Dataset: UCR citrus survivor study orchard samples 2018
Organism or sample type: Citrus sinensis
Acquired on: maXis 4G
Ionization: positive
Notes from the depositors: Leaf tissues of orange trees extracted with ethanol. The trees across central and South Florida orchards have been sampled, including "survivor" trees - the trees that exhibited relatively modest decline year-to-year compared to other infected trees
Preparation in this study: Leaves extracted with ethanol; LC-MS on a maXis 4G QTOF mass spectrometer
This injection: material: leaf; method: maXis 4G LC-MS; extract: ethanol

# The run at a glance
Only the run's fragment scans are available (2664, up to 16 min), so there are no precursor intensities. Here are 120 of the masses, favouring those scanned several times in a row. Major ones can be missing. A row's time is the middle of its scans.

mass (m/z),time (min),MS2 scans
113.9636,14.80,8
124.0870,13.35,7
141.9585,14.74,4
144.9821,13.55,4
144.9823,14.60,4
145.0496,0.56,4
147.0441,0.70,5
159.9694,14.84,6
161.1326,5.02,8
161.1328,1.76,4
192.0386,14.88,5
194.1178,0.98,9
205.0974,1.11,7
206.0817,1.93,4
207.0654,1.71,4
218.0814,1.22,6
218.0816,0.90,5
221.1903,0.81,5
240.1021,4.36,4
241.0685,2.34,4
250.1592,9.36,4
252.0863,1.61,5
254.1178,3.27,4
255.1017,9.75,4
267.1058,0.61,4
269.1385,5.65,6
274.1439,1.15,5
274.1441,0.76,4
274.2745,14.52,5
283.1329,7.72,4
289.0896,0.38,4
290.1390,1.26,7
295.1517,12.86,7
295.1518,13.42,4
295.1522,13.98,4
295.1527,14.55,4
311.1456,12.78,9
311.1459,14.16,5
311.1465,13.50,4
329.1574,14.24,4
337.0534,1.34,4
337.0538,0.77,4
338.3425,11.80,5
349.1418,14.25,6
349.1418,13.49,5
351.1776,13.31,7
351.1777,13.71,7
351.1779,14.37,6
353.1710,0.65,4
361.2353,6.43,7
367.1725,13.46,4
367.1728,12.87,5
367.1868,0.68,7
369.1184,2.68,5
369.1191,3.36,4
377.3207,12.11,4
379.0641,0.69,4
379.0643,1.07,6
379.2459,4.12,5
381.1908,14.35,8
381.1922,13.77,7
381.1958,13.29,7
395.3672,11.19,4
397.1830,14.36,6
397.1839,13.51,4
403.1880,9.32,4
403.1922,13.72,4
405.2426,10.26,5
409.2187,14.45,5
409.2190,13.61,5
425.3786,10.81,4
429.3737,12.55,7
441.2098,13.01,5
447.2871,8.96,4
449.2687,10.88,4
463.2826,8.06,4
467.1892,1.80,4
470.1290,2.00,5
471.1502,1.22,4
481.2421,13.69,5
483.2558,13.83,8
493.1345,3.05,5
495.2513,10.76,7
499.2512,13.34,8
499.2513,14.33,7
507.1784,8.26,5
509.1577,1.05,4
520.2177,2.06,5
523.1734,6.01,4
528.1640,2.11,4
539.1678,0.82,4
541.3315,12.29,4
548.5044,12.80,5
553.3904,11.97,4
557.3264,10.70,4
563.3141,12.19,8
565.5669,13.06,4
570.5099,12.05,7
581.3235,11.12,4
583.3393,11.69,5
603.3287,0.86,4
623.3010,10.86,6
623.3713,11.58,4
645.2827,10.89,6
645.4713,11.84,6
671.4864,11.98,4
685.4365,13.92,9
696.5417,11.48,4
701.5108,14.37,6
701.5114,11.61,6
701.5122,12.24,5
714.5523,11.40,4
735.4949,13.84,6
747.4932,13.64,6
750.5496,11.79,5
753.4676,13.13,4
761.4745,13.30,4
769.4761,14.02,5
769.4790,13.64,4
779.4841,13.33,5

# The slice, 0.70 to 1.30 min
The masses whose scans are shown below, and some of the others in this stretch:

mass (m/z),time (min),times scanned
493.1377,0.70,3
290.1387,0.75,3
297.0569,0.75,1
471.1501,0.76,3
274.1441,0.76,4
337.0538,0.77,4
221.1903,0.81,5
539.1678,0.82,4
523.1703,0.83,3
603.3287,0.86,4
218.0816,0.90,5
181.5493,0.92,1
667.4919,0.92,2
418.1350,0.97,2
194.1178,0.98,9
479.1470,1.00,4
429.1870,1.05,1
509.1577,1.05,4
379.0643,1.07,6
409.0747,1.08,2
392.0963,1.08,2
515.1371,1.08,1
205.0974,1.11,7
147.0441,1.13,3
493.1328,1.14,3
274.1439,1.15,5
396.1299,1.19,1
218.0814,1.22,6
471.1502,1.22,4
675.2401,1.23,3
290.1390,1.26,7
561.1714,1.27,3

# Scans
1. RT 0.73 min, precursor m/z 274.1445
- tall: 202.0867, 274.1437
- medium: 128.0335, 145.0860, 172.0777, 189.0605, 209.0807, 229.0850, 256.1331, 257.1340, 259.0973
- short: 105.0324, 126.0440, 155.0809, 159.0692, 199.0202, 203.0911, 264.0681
Ion formula probably C16H20NO3+. Estimated probability 0.63.
Possible structures (probability): Edulinine, COc1c(CC(O)C(C)(C)O)c(=O)n(C)c2ccccc12 as [M+H-H2O]+: 29%; Orijanone, COc1c(CC(=O)C(C)C)c(=O)n(C)c2ccccc12 as [M+H]+: 3%; none of these: 68%
Annotated peaks: 128.0335: C5H6NO3+; 145.0860: C7H13O3+; 202.0867: C12H12NO2+; 229.0850: C14H13O3+; 256.1331: C16H18NO2+; 274.1437: C16H20NO3+ (precursor)

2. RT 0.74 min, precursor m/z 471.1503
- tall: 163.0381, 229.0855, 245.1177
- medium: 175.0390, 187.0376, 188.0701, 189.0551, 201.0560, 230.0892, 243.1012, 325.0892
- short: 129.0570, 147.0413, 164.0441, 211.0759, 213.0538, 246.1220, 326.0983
[M+H]+ of C21H26O12; a weak lead is CC1OC(OCC2OC(Oc3ccc4ccc(=O)oc4c3)C(O)C(O)C2O)C(O)C(O)C1O or something close to it. Estimated probability 0.51.
Annotated peaks: 163.0381: C9H7O3+; 175.0390: C10H7O3+; 189.0551: C11H9O3+; 229.0855: C14H13O3+; 243.1012: C15H15O3+; 245.1177: C15H17O3+

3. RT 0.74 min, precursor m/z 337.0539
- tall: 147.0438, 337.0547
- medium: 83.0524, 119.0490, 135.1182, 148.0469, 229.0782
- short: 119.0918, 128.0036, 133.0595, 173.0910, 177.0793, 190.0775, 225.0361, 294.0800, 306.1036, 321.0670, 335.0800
Ion formula probably C13H14NaO9+. Another ion of the same compound would help confirm this. Estimated probability 0.74.
Annotated peaks: 119.0490: C8H7O+; 147.0438: C9H7O2+; 225.0361: C8H10NaO6+; 337.0547: C13H14NaO9+ (precursor)

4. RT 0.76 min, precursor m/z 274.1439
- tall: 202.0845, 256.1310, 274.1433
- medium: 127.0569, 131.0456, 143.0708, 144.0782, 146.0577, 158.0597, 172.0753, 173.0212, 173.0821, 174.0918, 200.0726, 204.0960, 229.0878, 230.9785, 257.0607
Ion formula C16H20NO3+; adduct and structure open.

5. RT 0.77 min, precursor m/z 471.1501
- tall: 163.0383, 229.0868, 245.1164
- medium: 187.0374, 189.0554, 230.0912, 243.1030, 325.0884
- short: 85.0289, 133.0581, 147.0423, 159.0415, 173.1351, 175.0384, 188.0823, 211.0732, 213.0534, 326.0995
[M+H]+ of C21H26O12; a weak lead is CC1OC(OCC2OC(Oc3ccc4ccc(=O)oc4c3)C(O)C(O)C2O)C(O)C(O)C1O or something close to it. Estimated probability 0.51.
Annotated peaks: 163.0383: C9H7O3+; 189.0554: C11H9O3+; 229.0868: C14H13O3+; 245.1164: C15H17O3+

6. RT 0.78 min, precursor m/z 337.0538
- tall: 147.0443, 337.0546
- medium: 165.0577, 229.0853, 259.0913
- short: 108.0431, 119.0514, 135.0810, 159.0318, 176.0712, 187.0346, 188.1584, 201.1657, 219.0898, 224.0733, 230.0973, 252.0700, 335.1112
Likely formula C13H14O9 ([M+Na]+, ion C13H14NaO9+). Another ion of the same compound would help confirm this. Estimated probability 0.72.
Annotated peaks: 135.0810: C9H11O+; 147.0443: C9H7O2+; 337.0546: C13H14NaO9+ (precursor)

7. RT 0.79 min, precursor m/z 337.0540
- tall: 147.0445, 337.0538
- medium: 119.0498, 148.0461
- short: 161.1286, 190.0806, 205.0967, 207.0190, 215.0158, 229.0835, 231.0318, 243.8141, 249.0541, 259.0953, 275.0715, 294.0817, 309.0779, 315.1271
Tentative formulas, best first: C16H14FO5S+, score 0.09.

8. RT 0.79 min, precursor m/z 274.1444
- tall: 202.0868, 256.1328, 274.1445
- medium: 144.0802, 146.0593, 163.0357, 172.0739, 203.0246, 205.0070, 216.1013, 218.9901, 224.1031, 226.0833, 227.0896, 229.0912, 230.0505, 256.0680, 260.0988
Ion formula probably C16H20NO3+. Estimated probability 0.83.
Annotated peaks: 144.0802: C10H10N+; 146.0593: C9H8NO+; 202.0868: C12H12NO2+; 216.1013: C13H14NO2+; 256.1328: C16H18NO2+; 274.1445: C16H20NO3+ (precursor)

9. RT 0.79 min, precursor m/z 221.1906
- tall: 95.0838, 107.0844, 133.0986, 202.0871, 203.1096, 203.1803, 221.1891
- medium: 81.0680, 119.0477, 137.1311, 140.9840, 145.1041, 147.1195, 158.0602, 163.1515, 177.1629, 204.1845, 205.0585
Ion formula C15H25O+; adduct and structure open. Some main peaks are unassigned, so the spectrum may be mixed.

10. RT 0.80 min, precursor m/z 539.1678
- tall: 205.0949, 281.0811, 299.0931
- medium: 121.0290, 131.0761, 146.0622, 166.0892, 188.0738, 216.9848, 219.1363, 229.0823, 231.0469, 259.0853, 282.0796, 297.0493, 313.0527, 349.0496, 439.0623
Ion formula C30H28NaO8+; adduct and structure open.

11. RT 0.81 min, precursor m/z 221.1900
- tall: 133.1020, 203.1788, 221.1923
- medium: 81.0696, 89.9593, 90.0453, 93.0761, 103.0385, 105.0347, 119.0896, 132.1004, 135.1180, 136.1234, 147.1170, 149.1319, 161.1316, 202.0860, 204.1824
Precursor loses H2O to 203.1788. Low-mass fragments fit 149.1319 C11H17+, 147.1170 C11H15+, 81.0696 C6H9+.

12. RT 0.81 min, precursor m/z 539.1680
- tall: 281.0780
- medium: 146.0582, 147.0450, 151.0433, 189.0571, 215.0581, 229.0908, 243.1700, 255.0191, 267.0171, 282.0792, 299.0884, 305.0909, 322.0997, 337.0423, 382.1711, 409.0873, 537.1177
Ion formula C30H28NaO8+; adduct and structure open. Estimated probability 0.94.
Annotated peaks: 229.0908: C7H17O8+; 281.0780: C15H14NaO4+; 299.0884: C15H16NaO5+

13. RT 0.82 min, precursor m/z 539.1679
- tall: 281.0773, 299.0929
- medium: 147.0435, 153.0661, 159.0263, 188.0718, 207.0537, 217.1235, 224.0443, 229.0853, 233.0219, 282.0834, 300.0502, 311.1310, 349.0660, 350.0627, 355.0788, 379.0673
Ion formula C30H28NaO8+; adduct and structure open. Estimated probability 0.96.
Annotated peaks: 147.0435: C9H7O2+; 159.0263: C4H8NaO5+; 229.0853: C14H13O3+; 281.0773: C15H14NaO4+; 355.0788: C17H16NaO7+

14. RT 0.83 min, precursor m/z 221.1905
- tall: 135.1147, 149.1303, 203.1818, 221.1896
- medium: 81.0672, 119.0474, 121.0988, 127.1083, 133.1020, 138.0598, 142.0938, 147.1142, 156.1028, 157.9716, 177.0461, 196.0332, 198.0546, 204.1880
Ion formula C15H25O+; adduct and structure open. A better scan would help confirm this. Some main peaks are unassigned, so the spectrum may be mixed.

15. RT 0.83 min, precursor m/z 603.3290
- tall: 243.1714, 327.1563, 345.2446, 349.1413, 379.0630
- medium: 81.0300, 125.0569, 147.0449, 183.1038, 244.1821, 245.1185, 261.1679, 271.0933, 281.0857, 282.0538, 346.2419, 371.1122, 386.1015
No confident match or formula.

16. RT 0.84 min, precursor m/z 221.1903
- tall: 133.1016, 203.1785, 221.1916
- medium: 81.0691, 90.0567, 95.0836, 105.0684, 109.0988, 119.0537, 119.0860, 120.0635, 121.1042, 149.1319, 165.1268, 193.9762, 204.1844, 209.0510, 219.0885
Precursor loses H2O to 203.1785, C4H8 to 165.1268. Low-mass fragments fit 149.1319 C11H17+, 133.1016 C10H13+, 119.0860 C9H11+.

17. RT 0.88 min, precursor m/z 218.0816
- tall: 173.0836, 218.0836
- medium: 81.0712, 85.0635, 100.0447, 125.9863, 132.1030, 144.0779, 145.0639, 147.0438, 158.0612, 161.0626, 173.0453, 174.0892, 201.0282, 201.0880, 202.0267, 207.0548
Precursor loses C2H4O2 to 158.0612.

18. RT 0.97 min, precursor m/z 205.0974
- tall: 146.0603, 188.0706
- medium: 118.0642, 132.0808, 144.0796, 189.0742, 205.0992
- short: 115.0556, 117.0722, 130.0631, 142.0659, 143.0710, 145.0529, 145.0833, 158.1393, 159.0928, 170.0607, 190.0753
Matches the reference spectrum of Tryptophan. Formula C11H12N2O2, ion [M+H]+, structure NC(Cc1c[nH]c2ccccc12)C(=O)O. Ambiguous: O=C(O)CNCc1c[nH]c2ccccc12 fits too.
Annotated peaks: 118.0642: C8H8N+; 132.0808: C9H10N+; 142.0659: C10H8N+; 146.0603: C9H8NO+; 170.0607: C11H8NO+; 188.0706: C11H10NO2+; 205.0992: C11H13N2O2+ (precursor)

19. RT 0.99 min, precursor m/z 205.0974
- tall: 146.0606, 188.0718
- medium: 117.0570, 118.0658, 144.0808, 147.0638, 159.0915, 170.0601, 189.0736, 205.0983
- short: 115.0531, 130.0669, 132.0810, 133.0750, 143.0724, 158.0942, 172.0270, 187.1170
[M+H]+, C11H12N2O2, NC(Cc1c[nH]c2ccccc12)C(=O)O, Tryptophan [level 2] The isomer O=C(O)CNCc1c[nH]c2ccccc12 fits about as well.
Annotated peaks: 118.0658: C8H8N+; 132.0810: C9H10N+; 144.0808: C10H10N+; 146.0606: C9H8NO+; 159.0915: C10H11N2+; 170.0601: C11H8NO+; 205.0983: C11H13N2O2+ (precursor)

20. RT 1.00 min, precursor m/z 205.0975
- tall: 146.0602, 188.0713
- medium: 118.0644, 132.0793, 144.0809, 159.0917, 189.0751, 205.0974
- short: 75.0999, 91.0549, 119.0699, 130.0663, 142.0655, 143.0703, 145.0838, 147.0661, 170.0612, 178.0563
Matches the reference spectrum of Tryptophan. Formula C11H12N2O2, ion [M+H]+, structure NC(Cc1c[nH]c2ccccc12)C(=O)O. Could also be O=C(O)CNCc1c[nH]c2ccccc12.
Annotated peaks: 91.0549: C7H7+; 118.0644: C8H8N+; 142.0655: C10H8N+; 144.0809: C10H10N+; 146.0602: C9H8NO+; 159.0917: C10H11N2+; 188.0713: C11H10NO2+; 205.0974: C11H13N2O2+ (precursor)

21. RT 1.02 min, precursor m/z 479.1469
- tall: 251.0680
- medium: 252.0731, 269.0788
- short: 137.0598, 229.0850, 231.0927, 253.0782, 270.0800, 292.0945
Ion formula C28H24NaO6+; adduct and structure open. Estimated probability 0.99. Class: Coumarins and derivatives.
Annotated peaks: 251.0680: C14H12NaO3+; 269.0788: C14H14NaO4+

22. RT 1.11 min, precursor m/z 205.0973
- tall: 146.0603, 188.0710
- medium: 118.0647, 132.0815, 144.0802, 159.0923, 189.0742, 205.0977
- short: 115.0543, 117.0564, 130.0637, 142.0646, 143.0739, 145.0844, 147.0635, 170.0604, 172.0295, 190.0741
C11H12N2O2, seen as [M+H]+. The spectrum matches Tryptophan, NC(Cc1c[nH]c2ccccc12)C(=O)O (MSI level 2). The spectrum does not separate it from O=C(O)CNCc1c[nH]c2ccccc12.
Annotated peaks: 115.0543: C9H7+; 118.0647: C8H8N+; 132.0815: C9H10N+; 142.0646: C10H8N+; 144.0802: C10H10N+; 146.0603: C9H8NO+; 159.0923: C10H11N2+; 170.0604: C11H8NO+; 188.0710: C11H10NO2+; 205.0977: C11H13N2O2+ (precursor)

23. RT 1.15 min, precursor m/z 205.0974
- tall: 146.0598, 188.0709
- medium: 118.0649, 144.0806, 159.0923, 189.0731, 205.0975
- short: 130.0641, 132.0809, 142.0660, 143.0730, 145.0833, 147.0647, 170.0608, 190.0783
[M+H]+, C11H12N2O2, NC(Cc1c[nH]c2ccccc12)C(=O)O, Tryptophan [level 2] The isomer O=C(O)CNCc1c[nH]c2ccccc12 fits about as well.
Annotated peaks: 118.0649: C8H8N+; 132.0809: C9H10N+; 144.0806: C10H10N+; 146.0598: C9H8NO+; 159.0923: C10H11N2+; 170.0608: C11H8NO+; 188.0709: C11H10NO2+; 205.0975: C11H13N2O2+ (precursor)

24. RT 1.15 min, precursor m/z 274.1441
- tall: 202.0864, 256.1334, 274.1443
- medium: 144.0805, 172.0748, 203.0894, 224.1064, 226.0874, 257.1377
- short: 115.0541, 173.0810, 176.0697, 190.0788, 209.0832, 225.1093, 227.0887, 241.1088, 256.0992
Likely formula C16H19NO3 ([M+H]+, ion C16H20NO3+). Estimated probability 0.91. Class: Quinolines and derivatives.
Possible structures (probability): COc1c(CC2OC2(C)C)c(=O)n(C)c2ccccc12 as [M+H]+: 14%; Edulinine, COc1c(CC(O)C(C)(C)O)c(=O)n(C)c2ccccc12 as [M+H-H2O]+: 11%; Orijanone, COc1c(CC(=O)C(C)C)c(=O)n(C)c2ccccc12 as [M+H]+: 11%; COc1c2c(nc3c(C)cccc13)OC(C(C)(C)O)C2 as [M+H]+ (in silico): 6%; none of these: 58%
Annotated peaks: 115.0541: C9H7+; 144.0805: C10H10N+; 172.0748: C11H10NO+; 176.0697: C10H10NO2+; 202.0864: C12H12NO2+; 224.1064: C15H14NO+; 256.1334: C16H18NO2+; 274.1443: C16H20NO3+ (precursor)

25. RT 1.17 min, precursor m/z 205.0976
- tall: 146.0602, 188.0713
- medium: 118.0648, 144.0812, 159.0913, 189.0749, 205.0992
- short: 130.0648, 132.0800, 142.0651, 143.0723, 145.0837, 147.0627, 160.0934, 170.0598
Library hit: Tryptophan; C11H12N2O2; [M+H]+; NC(Cc1c[nH]c2ccccc12)C(=O)O. Could also be O=C(O)CNCc1c[nH]c2ccccc12.
Annotated peaks: 118.0648: C8H8N+; 130.0648: C9H8N+; 132.0800: C9H10N+; 142.0651: C10H8N+; 144.0812: C10H10N+; 146.0602: C9H8NO+; 159.0913: C10H11N2+; 170.0598: C11H8NO+; 188.0713: C11H10NO2+; 205.0992: C11H13N2O2+ (precursor)

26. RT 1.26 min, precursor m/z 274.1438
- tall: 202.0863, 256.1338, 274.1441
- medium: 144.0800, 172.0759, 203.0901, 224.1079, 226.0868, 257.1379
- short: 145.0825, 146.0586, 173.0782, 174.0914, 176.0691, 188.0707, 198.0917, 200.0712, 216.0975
Likely formula C16H19NO3 ([M+H]+, ion C16H20NO3+). Estimated probability 0.93.
Possible structures (probability): COc1c(CC2OC2(C)C)c(=O)n(C)c2ccccc12 as [M+H]+: 14%; Edulinine, COc1c(CC(O)C(C)(C)O)c(=O)n(C)c2ccccc12 as [M+H-H2O]+: 11%; Orijanone, COc1c(CC(=O)C(C)C)c(=O)n(C)c2ccccc12 as [M+H]+: 11%; COc1c2c(nc3c(C)cccc13)OC(C(C)(C)O)C2 as [M+H]+ (in silico): 6%; none of these: 58%
Annotated peaks: 144.0800: C10H10N+; 172.0759: C11H10NO+; 200.0712: C12H10NO2+; 202.0863: C12H12NO2+; 224.1079: C15H14NO+; 226.0868: C14H12NO2+; 256.1338: C16H18NO2+; 274.1441: C16H20NO3+ (precursor)

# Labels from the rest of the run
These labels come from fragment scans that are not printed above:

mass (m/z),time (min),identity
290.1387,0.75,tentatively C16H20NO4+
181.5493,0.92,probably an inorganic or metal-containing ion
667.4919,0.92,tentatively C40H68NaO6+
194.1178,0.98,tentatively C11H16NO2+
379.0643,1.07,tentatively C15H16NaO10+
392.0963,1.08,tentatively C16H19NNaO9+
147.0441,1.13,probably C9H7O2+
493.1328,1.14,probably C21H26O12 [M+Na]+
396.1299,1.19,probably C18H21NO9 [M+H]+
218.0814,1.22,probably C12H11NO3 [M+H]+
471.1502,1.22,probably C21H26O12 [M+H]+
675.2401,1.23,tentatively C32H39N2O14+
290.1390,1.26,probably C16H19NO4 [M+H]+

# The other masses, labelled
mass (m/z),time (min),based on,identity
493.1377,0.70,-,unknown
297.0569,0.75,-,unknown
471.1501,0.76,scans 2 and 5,"tentatively CC1OC(OCC2OC(Oc3ccc4ccc(=O)oc4c3)C(O)C(O)C2O)C(O)C(O)C1O or an isomer, C21H26O12 [M+H]+"
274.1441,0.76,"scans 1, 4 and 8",tentatively C16H20NO3+
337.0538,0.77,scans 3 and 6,probably C13H14O9 [M+Na]+
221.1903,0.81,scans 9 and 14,probably C15H25O+ (the spectrum may be mixed)
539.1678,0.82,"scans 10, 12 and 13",probably C30H28NaO8+
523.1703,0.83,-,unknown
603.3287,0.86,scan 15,unknown
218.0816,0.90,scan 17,unknown
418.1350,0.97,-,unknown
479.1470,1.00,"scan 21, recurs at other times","C28H24NaO6+ (perhaps background, or a peak's tail)"
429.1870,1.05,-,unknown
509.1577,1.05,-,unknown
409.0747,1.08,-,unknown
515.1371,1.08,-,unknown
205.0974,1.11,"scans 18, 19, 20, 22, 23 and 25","putatively Tryptophan or an isomer, C11H12N2O2 [M+H]+"
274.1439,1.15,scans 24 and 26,probably C16H19NO3 [M+H]+
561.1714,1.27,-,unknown